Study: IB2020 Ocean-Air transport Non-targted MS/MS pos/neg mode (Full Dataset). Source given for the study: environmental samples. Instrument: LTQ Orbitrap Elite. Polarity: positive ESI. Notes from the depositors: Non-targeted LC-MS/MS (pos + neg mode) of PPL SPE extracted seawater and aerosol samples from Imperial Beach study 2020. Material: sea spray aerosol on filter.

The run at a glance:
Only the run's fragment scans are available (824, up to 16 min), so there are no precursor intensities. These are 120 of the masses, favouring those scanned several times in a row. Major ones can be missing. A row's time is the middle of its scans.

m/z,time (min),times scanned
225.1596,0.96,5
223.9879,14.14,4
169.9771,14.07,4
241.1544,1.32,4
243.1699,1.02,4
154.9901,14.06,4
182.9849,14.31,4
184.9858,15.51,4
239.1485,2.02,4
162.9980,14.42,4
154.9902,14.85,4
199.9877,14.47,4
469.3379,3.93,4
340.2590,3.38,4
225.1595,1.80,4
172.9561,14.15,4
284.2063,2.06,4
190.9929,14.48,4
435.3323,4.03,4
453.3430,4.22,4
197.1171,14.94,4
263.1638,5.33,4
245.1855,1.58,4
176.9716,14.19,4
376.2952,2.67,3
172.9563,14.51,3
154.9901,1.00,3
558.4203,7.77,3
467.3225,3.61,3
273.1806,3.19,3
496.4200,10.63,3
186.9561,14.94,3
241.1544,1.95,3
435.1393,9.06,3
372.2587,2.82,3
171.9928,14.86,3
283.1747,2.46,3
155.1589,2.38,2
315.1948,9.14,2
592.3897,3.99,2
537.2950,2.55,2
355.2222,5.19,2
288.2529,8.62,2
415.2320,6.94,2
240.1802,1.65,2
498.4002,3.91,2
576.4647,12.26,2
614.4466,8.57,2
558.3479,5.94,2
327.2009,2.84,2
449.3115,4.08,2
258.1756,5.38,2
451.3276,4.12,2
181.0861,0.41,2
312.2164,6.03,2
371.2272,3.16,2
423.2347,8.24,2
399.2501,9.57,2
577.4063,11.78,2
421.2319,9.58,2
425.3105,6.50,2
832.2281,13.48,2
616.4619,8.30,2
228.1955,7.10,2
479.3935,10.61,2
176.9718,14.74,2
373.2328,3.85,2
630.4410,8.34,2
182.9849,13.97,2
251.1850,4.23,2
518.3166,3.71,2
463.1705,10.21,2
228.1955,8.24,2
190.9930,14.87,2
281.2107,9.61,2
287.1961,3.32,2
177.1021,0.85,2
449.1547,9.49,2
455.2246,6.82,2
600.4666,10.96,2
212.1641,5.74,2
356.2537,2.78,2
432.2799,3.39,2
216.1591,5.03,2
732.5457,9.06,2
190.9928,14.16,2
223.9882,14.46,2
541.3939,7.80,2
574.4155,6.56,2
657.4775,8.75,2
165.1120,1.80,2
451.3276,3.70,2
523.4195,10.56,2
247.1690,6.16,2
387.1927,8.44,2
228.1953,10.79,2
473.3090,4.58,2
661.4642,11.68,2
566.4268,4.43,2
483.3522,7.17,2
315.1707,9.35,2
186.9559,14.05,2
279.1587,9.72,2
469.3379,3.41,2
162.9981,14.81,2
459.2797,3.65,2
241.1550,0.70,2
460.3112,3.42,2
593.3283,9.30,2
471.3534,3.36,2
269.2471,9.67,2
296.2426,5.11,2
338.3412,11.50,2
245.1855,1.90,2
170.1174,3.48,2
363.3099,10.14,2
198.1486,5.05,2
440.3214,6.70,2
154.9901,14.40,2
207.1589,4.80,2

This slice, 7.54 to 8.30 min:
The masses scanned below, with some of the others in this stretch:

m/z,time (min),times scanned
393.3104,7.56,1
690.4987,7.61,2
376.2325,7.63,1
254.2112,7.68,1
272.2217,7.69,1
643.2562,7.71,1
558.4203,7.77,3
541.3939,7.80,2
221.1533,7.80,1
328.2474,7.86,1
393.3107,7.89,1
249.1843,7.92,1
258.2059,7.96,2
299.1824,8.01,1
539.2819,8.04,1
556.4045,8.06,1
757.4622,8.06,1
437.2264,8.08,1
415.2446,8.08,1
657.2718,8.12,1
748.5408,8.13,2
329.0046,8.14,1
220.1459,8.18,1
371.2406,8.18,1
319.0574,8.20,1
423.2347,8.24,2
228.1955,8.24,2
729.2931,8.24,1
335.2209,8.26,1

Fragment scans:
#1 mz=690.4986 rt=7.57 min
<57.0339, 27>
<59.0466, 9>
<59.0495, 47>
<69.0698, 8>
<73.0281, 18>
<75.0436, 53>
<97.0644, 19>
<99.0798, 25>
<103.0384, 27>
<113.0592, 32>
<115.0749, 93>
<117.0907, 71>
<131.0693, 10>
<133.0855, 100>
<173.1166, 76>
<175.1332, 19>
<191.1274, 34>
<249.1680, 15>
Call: Ion C33H72NO13+, likely [M+NH4]+ of C33H68O13; structure open.
Assigned peaks: 57.0339 = C3H5O+ | 59.0495 = C3H7O+ | 69.0698 = C5H9+ | 73.0281 = C3H5O2+ | 75.0436 = C3H7O2+ | 97.0644 = C6H9O+ | 99.0798 = C6H11O+ | 103.0384 = C4H7O3+ | 113.0592 = C6H9O2+ | 115.0749 = C6H11O2+ | 117.0907 = C6H13O2+ | 131.0693 = C6H11O3+ | 133.0855 = C6H13O3+ | 173.1166 = C9H17O3+ | 175.1332 = C9H19O3+ | 191.1274 = C9H19O4+ | 249.1680 = C12H25O5+

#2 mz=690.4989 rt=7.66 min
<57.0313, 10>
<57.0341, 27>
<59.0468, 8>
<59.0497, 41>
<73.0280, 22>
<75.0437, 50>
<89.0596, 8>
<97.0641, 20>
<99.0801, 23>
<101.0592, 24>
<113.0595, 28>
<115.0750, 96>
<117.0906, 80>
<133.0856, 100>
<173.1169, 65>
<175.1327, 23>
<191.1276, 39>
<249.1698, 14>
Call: Ion C33H72NO13+, likely [M+NH4]+ of C33H68O13; structure open.
Assigned peaks: 57.0341 = C3H5O+ | 59.0497 = C3H7O+ | 73.0280 = C3H5O2+ | 75.0437 = C3H7O2+ | 89.0596 = C4H9O2+ | 97.0641 = C6H9O+ | 99.0801 = C6H11O+ | 101.0592 = C5H9O2+ | 113.0595 = C6H9O2+ | 115.0750 = C6H11O2+ | 117.0906 = C6H13O2+ | 133.0856 = C6H13O3+ | 173.1169 = C9H17O3+ | 175.1327 = C9H19O3+ | 191.1276 = C9H19O4+ | 249.1698 = C12H25O5+

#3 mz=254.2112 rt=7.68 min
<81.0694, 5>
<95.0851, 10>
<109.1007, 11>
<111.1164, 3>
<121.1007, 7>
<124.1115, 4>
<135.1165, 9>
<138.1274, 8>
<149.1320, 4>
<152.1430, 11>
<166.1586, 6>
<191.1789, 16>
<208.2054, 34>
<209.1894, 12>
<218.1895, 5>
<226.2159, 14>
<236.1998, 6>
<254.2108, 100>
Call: The ion is C15H28NO2+.
Assigned peaks: 81.0694 = C6H9+ | 95.0851 = C7H11+ | 109.1007 = C8H13+ | 111.1164 = C8H15+ | 121.1007 = C9H13+ | 124.1115 = C8H14N+ | 135.1165 = C10H15+ | 138.1274 = C9H16N+ | 149.1320 = C11H17+ | 152.1430 = C10H18N+ | 166.1586 = C11H20N+ (loss of C4H8O2) | 191.1789 = C14H23+ (loss of CH5NO2) | 208.2054 = C14H26N+ (loss of CH2O2) | 209.1894 = C14H25O+ (loss of CH3NO) | 218.1895 = C15H24N+ (loss of 2 H2O) | 226.2159 = C14H28NO+ (loss of CO) | 236.1998 = C15H26NO+ (loss of H2O) | 254.2108 = C15H28NO2+ precursor

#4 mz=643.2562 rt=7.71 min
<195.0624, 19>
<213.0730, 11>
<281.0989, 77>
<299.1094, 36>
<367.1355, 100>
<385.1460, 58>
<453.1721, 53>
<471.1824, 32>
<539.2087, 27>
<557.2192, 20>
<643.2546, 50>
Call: [M+Na]+ of C28H44O15, probably CC(O)CC(=O)OC(C)CC(=O)OC(C)CC(=O)OC(C)CC(=O)OC(C)CC(=O)OC(C)CC(=O)OC(C)CC(=O)O. Likely class: Carboxylic acids and derivatives.
Possible structures for C28H44O15 [M+Na]+ (probability): CC(O)CC(=O)OC(C)CC(=O)OC(C)CC(=O)OC(C)CC(=O)OC(C)CC(=O)OC(C)CC(=O)OC(C)CC(=O)O (0.80) | not listed (0.20)
Assigned peaks: 195.0624 = C8H12NaO4+ | 213.0730 = C8H14NaO5+ | 281.0989 = C12H18NaO6+ | 299.1094 = C12H20NaO7+ | 367.1355 = C16H24NaO8+ | 385.1460 = C16H26NaO9+ | 453.1721 = C20H30NaO10+ | 471.1824 = C20H32NaO11+ | 539.2087 = C24H36NaO12+ | 557.2192 = C24H38NaO13+ (loss of C4H6O2) | 643.2546 = C28H44NaO15+ precursor

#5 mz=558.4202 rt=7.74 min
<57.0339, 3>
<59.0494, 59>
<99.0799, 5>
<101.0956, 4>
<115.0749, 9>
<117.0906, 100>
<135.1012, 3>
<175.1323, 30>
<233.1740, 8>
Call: Best structure, with high confidence: PPG (9), CC(O)COC(C)COC(C)COC(C)COC(C)COC(C)COC(C)COC(C)COC(C)CO (C27H56O10, [M+NH4]+). Likely class: Organooxygen compounds.
Possible structures for C27H56O10 [M+NH4]+ (probability): PPG (9), CC(O)COC(C)COC(C)COC(C)COC(C)COC(C)COC(C)COC(C)COC(C)CO (0.95) | not listed (0.05)
Assigned peaks: 59.0494 = C3H7O+ | 99.0799 = C6H11O+ | 101.0956 = C6H13O+ | 115.0749 = C6H11O2+ | 117.0906 = C6H13O2+ | 175.1323 = C9H19O3+ | 233.1740 = C12H25O4+

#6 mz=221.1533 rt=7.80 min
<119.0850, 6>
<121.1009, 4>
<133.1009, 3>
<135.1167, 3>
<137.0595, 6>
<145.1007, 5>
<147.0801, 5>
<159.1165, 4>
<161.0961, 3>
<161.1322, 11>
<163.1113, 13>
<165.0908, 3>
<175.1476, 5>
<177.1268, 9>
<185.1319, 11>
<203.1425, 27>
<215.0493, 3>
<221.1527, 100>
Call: Ion C14H21O2+, likely [M+H]+ of C14H20O2; structure open.
Possible structures for C14H20O2 [M+H]+ (probability): 2,10,10-trimethyltricyclo[6.3.0.01,5]undecane-3,7-dione, CC1C(=O)CC2CC(=O)C3CC(C)(C)CC213 (0.07) | 3,3,5-trimethyltricyclo[6.3.0.01,5]undecane-2,10-dione, CC1(C)CC2(C)CCC3CC(=O)CC32C1=O (0.05) | CC(=O)C1C(=O)CCC2=CCCC(C)C21C (0.03) | not listed (0.85)
Assigned peaks: 119.0850 = C9H11+ | 121.1009 = C9H13+ | 133.1009 = C10H13+ (loss of C4H8O2) | 135.1167 = C10H15+ (loss of C4H6O2) | 137.0595 = C8H9O2+ (loss of C6H12) | 145.1007 = C11H13+ (loss of C3H8O2) | 147.0801 = C10H11O+ (loss of C4H10O) | 159.1165 = C12H15+ (loss of C2H6O2) | 161.0961 = C11H13O+ (loss of C3H8O) | 161.1322 = C12H17+ (loss of C2H4O2) | 163.1113 = C11H15O+ (loss of C3H6O) | 165.0908 = C10H13O2+ (loss of C4H8) | 175.1476 = C13H19+ (loss of CH2O2) | 177.1268 = C12H17O+ (loss of C2H4O) | 185.1319 = C14H17+ (loss of 2 H2O) | 203.1425 = C14H19O+ (loss of H2O) | 221.1527 = C14H21O2+ precursor

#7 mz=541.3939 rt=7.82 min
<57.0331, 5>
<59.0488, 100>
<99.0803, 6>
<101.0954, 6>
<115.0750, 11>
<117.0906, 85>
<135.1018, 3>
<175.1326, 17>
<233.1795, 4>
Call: Comes out with scan 5, and the two masses fit one molecule, C27H56O10, as [M+NH4]+ there and [M+H]+ here. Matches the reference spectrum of PPG (9). Formula C27H56O10, ion [M+H]+, structure CC(O)COC(C)COC(C)COC(C)COC(C)COC(C)COC(C)COC(C)COC(C)CO. A positional isomer or stereoisomer could give the same spectrum.
Assigned peaks: 57.0331 = C3H5O+ | 59.0488 = C3H7O+ | 99.0803 = C6H11O+ | 101.0954 = C6H13O+ | 115.0750 = C6H11O2+ | 117.0906 = C6H13O2+ | 175.1326 = C9H19O3+

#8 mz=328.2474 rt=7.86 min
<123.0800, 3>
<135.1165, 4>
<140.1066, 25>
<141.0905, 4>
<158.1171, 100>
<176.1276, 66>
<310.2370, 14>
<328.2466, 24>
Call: C18H33NO4, [M+H]+: CC(C)CC1NC(=O)CCCCCCCC(C)OC(=O)CC1O or an isomer (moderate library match).
Assigned peaks: 123.0800 = C8H11O+ | 135.1165 = C10H15+ | 140.1066 = C8H14NO+ | 158.1171 = C8H16NO2+ | 176.1276 = C8H18NO3+ | 310.2370 = C18H32NO3+ (loss of H2O) | 328.2466 = C18H34NO4+ precursor

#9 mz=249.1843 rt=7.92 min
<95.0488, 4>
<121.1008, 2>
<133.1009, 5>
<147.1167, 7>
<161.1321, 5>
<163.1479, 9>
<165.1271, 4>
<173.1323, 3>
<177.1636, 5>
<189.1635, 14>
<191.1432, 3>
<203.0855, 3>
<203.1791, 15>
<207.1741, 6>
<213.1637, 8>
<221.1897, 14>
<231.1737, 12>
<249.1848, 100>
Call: Ion C16H25O2+, likely [M+H]+ of C16H24O2; structure open.
Assigned peaks: 95.0488 = C6H7O+ | 121.1008 = C9H13+ | 133.1009 = C10H13+ | 147.1167 = C11H15+ | 161.1321 = C12H17+ (loss of C4H8O2) | 163.1479 = C12H19+ (loss of C4H6O2) | 165.1271 = C11H17O+ (loss of C5H8O) | 173.1323 = C13H17+ (loss of C3H8O2) | 177.1636 = C13H21+ (loss of C3H4O2) | 189.1635 = C14H21+ (loss of C2H4O2) | 191.1432 = C13H19O+ (loss of C3H6O) | 203.1791 = C15H23+ (loss of CH2O2) | 207.1741 = C14H23O+ (loss of C2H2O) | 213.1637 = C16H21+ (loss of 2 H2O) | 221.1897 = C15H25O+ (loss of CO) | 231.1737 = C16H23O+ (loss of H2O) | 249.1848 = C16H25O2+ precursor

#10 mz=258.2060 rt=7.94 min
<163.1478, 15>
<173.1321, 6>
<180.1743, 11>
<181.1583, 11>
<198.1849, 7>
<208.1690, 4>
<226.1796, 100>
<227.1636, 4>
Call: Ion C14H28NO3+, likely [M+H]+ of C14H27NO3; structure open. Likely class: Fatty Acyls.
Possible structures for C14H27NO3 [M+H]+ (probability): COC(=O)CCCCCCCCCCCC(N)=O (in silico) (0.09) | 14-amino-14-oxotetradecanoic acid, NC(=O)CCCCCCCCCCCCC(=O)O (in silico) (0.03) | not listed (0.88)
Assigned peaks: 163.1478 = C12H19+ | 173.1321 = C13H17+ | 180.1743 = C12H22N+ (loss of C2H6O3) | 181.1583 = C12H21O+ (loss of C2H7NO2) | 198.1849 = C12H24NO+ (loss of C2H4O2) | 208.1690 = C13H22NO+ | 226.1796 = C13H24NO2+ (loss of CH4O)

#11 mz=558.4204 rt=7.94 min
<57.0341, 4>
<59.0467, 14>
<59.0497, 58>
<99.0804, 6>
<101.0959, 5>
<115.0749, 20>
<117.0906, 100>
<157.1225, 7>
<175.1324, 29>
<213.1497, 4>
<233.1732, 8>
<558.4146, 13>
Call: Tentatively PPG (9), CC(O)COC(C)COC(C)COC(C)COC(C)COC(C)COC(C)COC(C)COC(C)CO (C27H56O10, [M+NH4]+). Likely class: Organooxygen compounds.
Possible structures for C27H56O10 [M+NH4]+ (probability): PPG (9), CC(O)COC(C)COC(C)COC(C)COC(C)COC(C)COC(C)COC(C)COC(C)CO (0.70) | not listed (0.30)
Assigned peaks: 57.0341 = C3H5O+ | 59.0497 = C3H7O+ | 99.0804 = C6H11O+ | 101.0959 = C6H13O+ | 115.0749 = C6H11O2+ | 117.0906 = C6H13O2+ | 157.1225 = C9H17O2+ | 175.1324 = C9H19O3+ | 233.1732 = C12H25O4+ | 558.4146 = C27H60NO10+ precursor

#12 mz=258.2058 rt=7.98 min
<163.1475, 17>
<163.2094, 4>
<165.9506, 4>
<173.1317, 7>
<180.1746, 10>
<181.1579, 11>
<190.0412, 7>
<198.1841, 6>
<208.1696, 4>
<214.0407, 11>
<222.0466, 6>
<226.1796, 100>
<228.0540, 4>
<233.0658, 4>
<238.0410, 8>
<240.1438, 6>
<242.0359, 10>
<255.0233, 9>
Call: Ion C14H28NO3+, likely [M+H]+ of C14H27NO3; structure open. This scan alone may not settle the call.
Assigned peaks: 163.1475 = C12H19+ | 173.1317 = C13H17+ | 180.1746 = C12H22N+ (loss of C2H6O3) | 181.1579 = C12H21O+ (loss of C2H7NO2) | 198.1841 = C12H24NO+ (loss of C2H4O2) | 208.1696 = C13H22NO+ | 226.1796 = C13H24NO2+ (loss of CH4O)

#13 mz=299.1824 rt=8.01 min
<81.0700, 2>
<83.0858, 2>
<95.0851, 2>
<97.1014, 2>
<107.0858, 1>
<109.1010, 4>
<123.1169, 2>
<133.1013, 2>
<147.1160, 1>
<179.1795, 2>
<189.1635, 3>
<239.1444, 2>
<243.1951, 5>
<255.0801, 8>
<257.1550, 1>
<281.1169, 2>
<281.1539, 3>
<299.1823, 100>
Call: Low-mass fragments fit 147.1160 C11H15+, 133.1013 C10H13+, 123.1169 C9H15+, 109.1010 C8H13+, 97.1014 C7H13+, 95.0851 C7H11+, 83.0858 C6H11+, 81.0700 C6H9+.

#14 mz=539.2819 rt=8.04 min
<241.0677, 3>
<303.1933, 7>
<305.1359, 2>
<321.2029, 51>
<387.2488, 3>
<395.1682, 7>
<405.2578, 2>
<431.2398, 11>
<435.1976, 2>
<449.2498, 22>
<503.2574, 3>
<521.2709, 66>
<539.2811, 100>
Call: Ion C26H44NaO10+, likely [M+Na]+ of C26H44O10; structure open.
Assigned peaks: 241.0677 = C9H14NaO6+ | 321.2029 = C17H30NaO4+ | 387.2488 = C22H36NaO4+ | 431.2398 = C23H36NaO6+ | 449.2498 = C23H38NaO7+ (loss of C3H6O3) | 521.2709 = C26H42NaO9+ (loss of H2O) | 539.2811 = C26H44NaO10+ precursor

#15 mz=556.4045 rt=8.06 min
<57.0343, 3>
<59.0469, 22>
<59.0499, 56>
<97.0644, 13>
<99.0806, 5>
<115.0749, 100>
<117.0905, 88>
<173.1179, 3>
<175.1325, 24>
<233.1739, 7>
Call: Ion C27H58NO10+, likely [M+NH4]+ of C27H54O10; structure open. Likely class: Organooxygen compounds.
Assigned peaks: 59.0499 = C3H7O+ | 97.0644 = C6H9O+ | 99.0806 = C6H11O+ | 115.0749 = C6H11O2+ | 117.0905 = C6H13O2+ | 175.1325 = C9H19O3+ | 233.1739 = C12H25O4+

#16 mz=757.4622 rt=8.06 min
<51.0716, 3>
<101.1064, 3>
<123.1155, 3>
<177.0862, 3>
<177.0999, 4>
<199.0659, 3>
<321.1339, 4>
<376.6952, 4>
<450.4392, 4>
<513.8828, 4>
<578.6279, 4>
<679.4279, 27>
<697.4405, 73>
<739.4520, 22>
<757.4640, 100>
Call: Ion C42H65N2O10+, likely [M+H]+ of C42H64N2O10; structure open.
Possible structures for C42H64N2O10 [M+H]+ (probability): CNCCNCC1(O)C2OC(=O)C=C2C2C(CC3(O)C2(C)CCC2C3(O)CC3CC(C(C)C4CCCC4)CCC4C(O)CCC2(C=O)C34OC(C)=O)C1O (in silico) (0.05) | CNCCNCC1(O)C2OC(=O)C=C2C2C(CC3(OC(C)=O)C2(C)CCC2C3(O)CC3CC(C(C)C4CCCC4)CCC4C(O)CCC2(C=O)C34O)C1O (in silico) (0.03) | CNCCNCC1(O)C2OC(=O)C=C2C2C(CC3(O)C2(C)CCC2C3(O)CC3CC(C(C)C4CCCC4)CCC4C(OC(C)=O)CCC2(C=O)C34O)C1O (in silico) (0.03) | not listed (0.89)
Assigned peaks: 101.1064 = C5H13N2+ | 123.1155 = C9H15+ | 177.0862 = C6H13N2O4+ | 679.4279 = C40H59N2O7+ (loss of C2H6O3) | 697.4405 = C40H61N2O8+ (loss of C2H4O2) | 739.4520 = C42H63N2O9+ (loss of H2O) | 757.4640 = C42H65N2O10+ precursor

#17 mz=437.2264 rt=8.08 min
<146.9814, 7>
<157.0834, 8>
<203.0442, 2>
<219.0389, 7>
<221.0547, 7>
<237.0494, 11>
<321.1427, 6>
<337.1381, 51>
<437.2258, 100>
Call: Ion C18H39NaO8P+, likely [M+Na]+ of C18H39O8P; structure open.
Possible structures for C18H39O8P [M+Na]+ (probability): bis(2-butoxyethyl) 2-(4-hydroxybutoxy)ethyl phosphate, CCCCOCCOP(=O)(OCCOCCCC)OCCOCCCCO (0.36) | bis(2-butoxyethyl) 2-(3-hydroxybutoxy)ethyl phosphate, CCCCOCCOP(=O)(OCCOCCCC)OCCOCCC(C)O (0.25) | bis(2-butoxyethyl) 2-(2-hydroxybutoxy)ethyl phosphate, CCCCOCCOP(=O)(OCCOCCCC)OCCOCC(O)CC (in silico) (0.04) | not listed (0.35)
Assigned peaks: 146.9814 = C2H5NaO4P+ | 157.0834 = C6H14NaO3+ | 203.0442 = C6H13NaO4P+ | 219.0389 = C6H13NaO5P+ | 221.0547 = C6H15NaO5P+ | 237.0494 = C6H15NaO6P+ | 321.1427 = C12H27NaO6P+ | 337.1381 = C12H27NaO7P+ | 437.2258 = C18H39NaO8P+ precursor

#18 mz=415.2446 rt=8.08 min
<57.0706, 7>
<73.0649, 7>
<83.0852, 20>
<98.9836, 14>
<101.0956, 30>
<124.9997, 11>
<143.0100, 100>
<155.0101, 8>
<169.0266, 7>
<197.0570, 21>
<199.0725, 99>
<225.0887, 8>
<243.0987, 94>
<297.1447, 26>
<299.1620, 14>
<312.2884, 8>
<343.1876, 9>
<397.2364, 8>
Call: Appears at about the same time as scan 17, and the two masses fit one molecule, C18H39O8P, as [M+Na]+ there and [M+H]+ here. [M+H]+ of C18H39O8P; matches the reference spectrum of CCCCOCCOP(=O)(OCCOCCCC)OCCOCCC(C)O.
Assigned peaks: 57.0706 = C4H9+ | 73.0649 = C4H9O+ | 83.0852 = C6H11+ | 98.9836 = H4O4P+ | 101.0956 = C6H13O+ | 124.9997 = C2H6O4P+ | 143.0100 = C2H8O5P+ | 155.0101 = C3H8O5P+ | 197.0570 = C6H14O5P+ | 199.0725 = C6H16O5P+ | 225.0887 = C8H18O5P+ | 243.0987 = C8H20O6P+ | 297.1447 = C12H26O6P+ | 343.1876 = C14H32O7P+ (loss of C4H8O)

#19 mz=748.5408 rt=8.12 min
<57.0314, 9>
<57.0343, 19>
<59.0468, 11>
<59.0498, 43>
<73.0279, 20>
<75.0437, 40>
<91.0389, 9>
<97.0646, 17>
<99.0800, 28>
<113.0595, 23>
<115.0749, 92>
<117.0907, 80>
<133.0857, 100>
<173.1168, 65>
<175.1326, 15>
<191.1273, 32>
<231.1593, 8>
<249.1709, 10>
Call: Ion C36H78NO14+, likely [M+NH4]+ of C36H74O14; structure open.
Assigned peaks: 57.0343 = C3H5O+ | 59.0498 = C3H7O+ | 73.0279 = C3H5O2+ | 75.0437 = C3H7O2+ | 91.0389 = C3H7O3+ | 97.0646 = C6H9O+ | 99.0800 = C6H11O+ | 113.0595 = C6H9O2+ | 115.0749 = C6H11O2+ | 117.0907 = C6H13O2+ | 133.0857 = C6H13O3+ | 173.1168 = C9H17O3+ | 175.1326 = C9H19O3+ | 191.1273 = C9H19O4+ | 231.1593 = C12H23O4+

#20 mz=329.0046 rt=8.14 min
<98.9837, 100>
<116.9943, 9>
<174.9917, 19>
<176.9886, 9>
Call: Tentative composition C9H19Cl3O4P+. The selected precursor is its M+2 isotope peak.

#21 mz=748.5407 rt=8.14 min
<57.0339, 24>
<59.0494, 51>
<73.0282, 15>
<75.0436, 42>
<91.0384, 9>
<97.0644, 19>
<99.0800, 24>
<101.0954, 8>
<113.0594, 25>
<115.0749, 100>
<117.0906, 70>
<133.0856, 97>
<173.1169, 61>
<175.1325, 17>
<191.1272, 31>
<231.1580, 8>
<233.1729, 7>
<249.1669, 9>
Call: Ion C36H78NO14+, likely [M+NH4]+ of C36H74O14; structure open.
Assigned peaks: 57.0339 = C3H5O+ | 59.0494 = C3H7O+ | 73.0282 = C3H5O2+ | 75.0436 = C3H7O2+ | 91.0384 = C3H7O3+ | 97.0644 = C6H9O+ | 99.0800 = C6H11O+ | 101.0954 = C6H13O+ | 113.0594 = C6H9O2+ | 115.0749 = C6H11O2+ | 117.0906 = C6H13O2+ | 133.0856 = C6H13O3+ | 173.1169 = C9H17O3+ | 175.1325 = C9H19O3+ | 191.1272 = C9H19O4+ | 231.1580 = C12H23O4+

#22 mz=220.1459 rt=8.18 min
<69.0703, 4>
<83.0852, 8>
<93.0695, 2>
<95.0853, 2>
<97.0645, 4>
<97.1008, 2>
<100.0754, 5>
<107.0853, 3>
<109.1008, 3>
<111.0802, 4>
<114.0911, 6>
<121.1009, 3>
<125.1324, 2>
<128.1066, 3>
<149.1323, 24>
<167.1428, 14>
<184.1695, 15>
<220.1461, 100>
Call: Tentative composition C11H23ClNO+.
Assigned peaks: 69.0703 = C5H9+ | 83.0852 = C6H11+ | 93.0695 = C7H9+ | 95.0853 = C7H11+ | 97.0645 = C6H9O+ | 97.1008 = C7H13+ | 100.0754 = C5H10NO+ | 107.0853 = C8H11+ | 109.1008 = C8H13+ | 111.0802 = C7H11O+ | 114.0911 = C6H12NO+ | 125.1324 = C9H17+ (loss of C2H6ClNO) | 128.1066 = C7H14NO+ (loss of C4H9Cl) | 184.1695 = C11H22NO+ (loss of HCl) | 220.1461 = C11H23ClNO+ precursor

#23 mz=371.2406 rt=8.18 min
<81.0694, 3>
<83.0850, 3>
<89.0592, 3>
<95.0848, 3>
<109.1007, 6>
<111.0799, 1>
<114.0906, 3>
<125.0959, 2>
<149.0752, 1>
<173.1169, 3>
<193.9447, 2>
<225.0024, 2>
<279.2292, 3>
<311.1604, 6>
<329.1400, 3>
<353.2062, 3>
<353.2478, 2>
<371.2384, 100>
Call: Low-mass fragments fit 173.1169 C9H17O3+, 125.0959 C8H13O+, 114.0906 C6H12NO+, 111.0799 C7H11O+, 109.1007 C8H13+, 95.0848 C7H11+, 89.0592 C4H9O2+, 83.0850 C6H11+, 81.0694 C6H9+. Possible markers: 89.0592 (polyethylene glycol unit).

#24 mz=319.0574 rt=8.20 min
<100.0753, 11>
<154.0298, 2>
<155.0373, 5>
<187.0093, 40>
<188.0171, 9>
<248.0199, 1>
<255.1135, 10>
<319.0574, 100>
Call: Ion C10H20N2NaO2S3+, likely [M+Na]+ of C10H20N2O2S3; structure open.
Possible structures for C10H20N2O2S3 [M+Na]+ (probability): CCN(CC)C(=O)SSSC(=O)N(CC)CC (in silico) (0.20) | not listed (0.80)
Assigned peaks: 100.0753 = C5H10NO+ | 154.0298 = C5H9NNaOS+ | 188.0171 = C5H11NNaOS2+ | 255.1135 = C10H20N2NaO2S+ (loss of S2) | 319.0574 = C10H20N2NaO2S3+ precursor

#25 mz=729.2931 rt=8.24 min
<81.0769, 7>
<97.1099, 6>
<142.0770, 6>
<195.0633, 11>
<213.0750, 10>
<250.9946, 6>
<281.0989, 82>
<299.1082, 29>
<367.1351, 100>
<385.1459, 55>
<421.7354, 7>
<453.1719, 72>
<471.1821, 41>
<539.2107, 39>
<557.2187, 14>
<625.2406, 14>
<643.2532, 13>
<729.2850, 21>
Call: Ion C32H50NaO17+, likely [M+Na]+ of C32H50O17; structure open. Likely class: Carboxylic acids and derivatives.
Possible structures for C32H50O17 [M+Na]+ (probability): CC(O)CC(=O)OC(C)CC(=O)OC(C)CC(=O)OC(C)CC(=O)OC(C)CC(=O)OC(C)CC(=O)OC(C)CC(=O)OC(C)CC(=O)O (in silico) (0.23) | not listed (0.77)
Assigned peaks: 213.0750 = C10H13O5+ | 281.0989 = C12H18NaO6+ | 367.1351 = C16H24NaO8+ | 385.1459 = C16H26NaO9+ | 453.1719 = C20H30NaO10+ | 471.1821 = C20H32NaO11+ | 539.2107 = C26H35O12+ | 557.2187 = C24H38NaO13+ | 643.2532 = C28H44NaO15+ (loss of C4H6O2) | 729.2850 = C32H50NaO17+ precursor

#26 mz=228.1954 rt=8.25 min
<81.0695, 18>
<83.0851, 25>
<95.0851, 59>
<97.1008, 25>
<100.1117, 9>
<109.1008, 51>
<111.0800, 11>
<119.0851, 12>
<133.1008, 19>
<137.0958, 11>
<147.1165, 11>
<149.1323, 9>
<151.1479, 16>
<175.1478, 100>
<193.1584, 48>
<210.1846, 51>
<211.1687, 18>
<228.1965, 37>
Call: The ion is C13H26NO2+. Likely class: Fatty Acyls.
Assigned peaks: 81.0695 = C6H9+ | 83.0851 = C6H11+ | 95.0851 = C7H11+ | 97.1008 = C7H13+ | 100.1117 = C6H14N+ | 109.1008 = C8H13+ | 111.0800 = C7H11O+ | 119.0851 = C9H11+ | 133.1008 = C10H13+ | 147.1165 = C11H15+ | 149.1323 = C11H17+ | 151.1479 = C11H19+ (loss of C2H7NO2) | 175.1478 = C13H19+ (loss of 2 H2O + NH3) | 193.1584 = C13H21O+ (loss of H2O + NH3) | 210.1846 = C13H24NO+ (loss of H2O) | 211.1687 = C13H23O2+ (loss of NH3) | 228.1965 = C13H26NO2+ precursor

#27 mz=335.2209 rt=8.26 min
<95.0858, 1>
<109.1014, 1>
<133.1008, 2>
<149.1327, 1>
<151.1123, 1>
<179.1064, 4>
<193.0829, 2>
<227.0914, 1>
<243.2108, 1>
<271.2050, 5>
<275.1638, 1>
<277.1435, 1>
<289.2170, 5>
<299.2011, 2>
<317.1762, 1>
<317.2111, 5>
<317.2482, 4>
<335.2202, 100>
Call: The ion is C20H31O4+.
Assigned peaks: 95.0858 = C7H11+ | 109.1014 = C8H13+ | 133.1008 = C10H13+ | 149.1327 = C11H17+ | 179.1064 = C11H15O2+ | 243.2108 = C18H27+ (loss of C2H4O4) | 271.2050 = C19H27O+ (loss of CH2O2 + H2O) | 275.1638 = C17H23O3+ (loss of C3H8O) | 277.1435 = C16H21O4+ (loss of C4H10) | 317.2111 = C20H29O3+ (loss of H2O) | 335.2202 = C20H31O4+ precursor

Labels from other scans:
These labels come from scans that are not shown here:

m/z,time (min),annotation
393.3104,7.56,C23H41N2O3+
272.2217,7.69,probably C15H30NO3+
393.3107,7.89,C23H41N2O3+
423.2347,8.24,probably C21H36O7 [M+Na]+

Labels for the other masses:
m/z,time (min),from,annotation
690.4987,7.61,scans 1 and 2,probably C33H68O13 [M+NH4]+
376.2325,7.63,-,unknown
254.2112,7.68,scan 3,C15H28NO2+
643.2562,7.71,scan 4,"likely CC(O)CC(=O)OC(C)CC(=O)OC(C)CC(=O)OC(C)CC(=O)OC(C)CC(=O)OC(C)CC(=O)OC(C)CC(=O)O, C28H44O15 [M+Na]+, usually a lab contaminant"
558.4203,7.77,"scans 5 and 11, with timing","probably [M+NH4]+ of the molecule that gives 541.3939 (putatively PPG (9)), usually a lab contaminant"
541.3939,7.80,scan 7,"putatively PPG (9), C27H56O10 [M+H]+, usually a lab contaminant"
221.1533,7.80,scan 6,probably C14H20O2 [M+H]+
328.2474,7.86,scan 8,"tentatively CC(C)CC1NC(=O)CCCCCCCC(C)OC(=O)CC1O or an isomer, C18H33NO4 [M+H]+"
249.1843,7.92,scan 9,probably C16H24O2 [M+H]+
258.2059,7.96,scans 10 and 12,probably C14H27NO3 [M+H]+
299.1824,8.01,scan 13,unknown
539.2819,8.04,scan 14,probably C26H44O10 [M+Na]+
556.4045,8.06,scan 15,probably C27H54O10 [M+NH4]+
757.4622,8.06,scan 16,probably C42H64N2O10 [M+H]+
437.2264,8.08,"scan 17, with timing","probably [M+Na]+ of the molecule that gives 415.2446 (putatively CCCCOCCOP(=O)(OCCOCCCC)OCCOCCC(C)O), usually a lab contaminant"
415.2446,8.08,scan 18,"putatively CCCCOCCOP(=O)(OCCOCCCC)OCCOCCC(C)O, C18H39O8P [M+H]+, usually a lab contaminant"
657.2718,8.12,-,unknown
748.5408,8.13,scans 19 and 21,probably C36H74O14 [M+NH4]+
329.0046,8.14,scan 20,perhaps an isotope peak of C9H19Cl3O4P+
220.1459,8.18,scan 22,tentatively C11H23ClNO+
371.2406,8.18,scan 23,unknown
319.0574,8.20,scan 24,probably C10H20N2O2S3 [M+Na]+
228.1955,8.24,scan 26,C13H26NO2+
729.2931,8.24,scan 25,probably C32H50O17 [M+Na]+
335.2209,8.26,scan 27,C20H31O4+

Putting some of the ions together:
- At 7.80 min, 2 masses probably come from one molecule, putatively PPG (9) (C27H56O10), usually a lab contaminant: 541.3939 [M+H]+ and 558.4203 [M+NH4]+.
- At 8.08 min, 2 masses probably come from one molecule, putatively CCCCOCCOP(=O)(OCCOCCCC)OCCOCCC(C)O (C18H39O8P), usually a lab contaminant: 415.2446 [M+H]+ and 437.2264 [M+Na]+.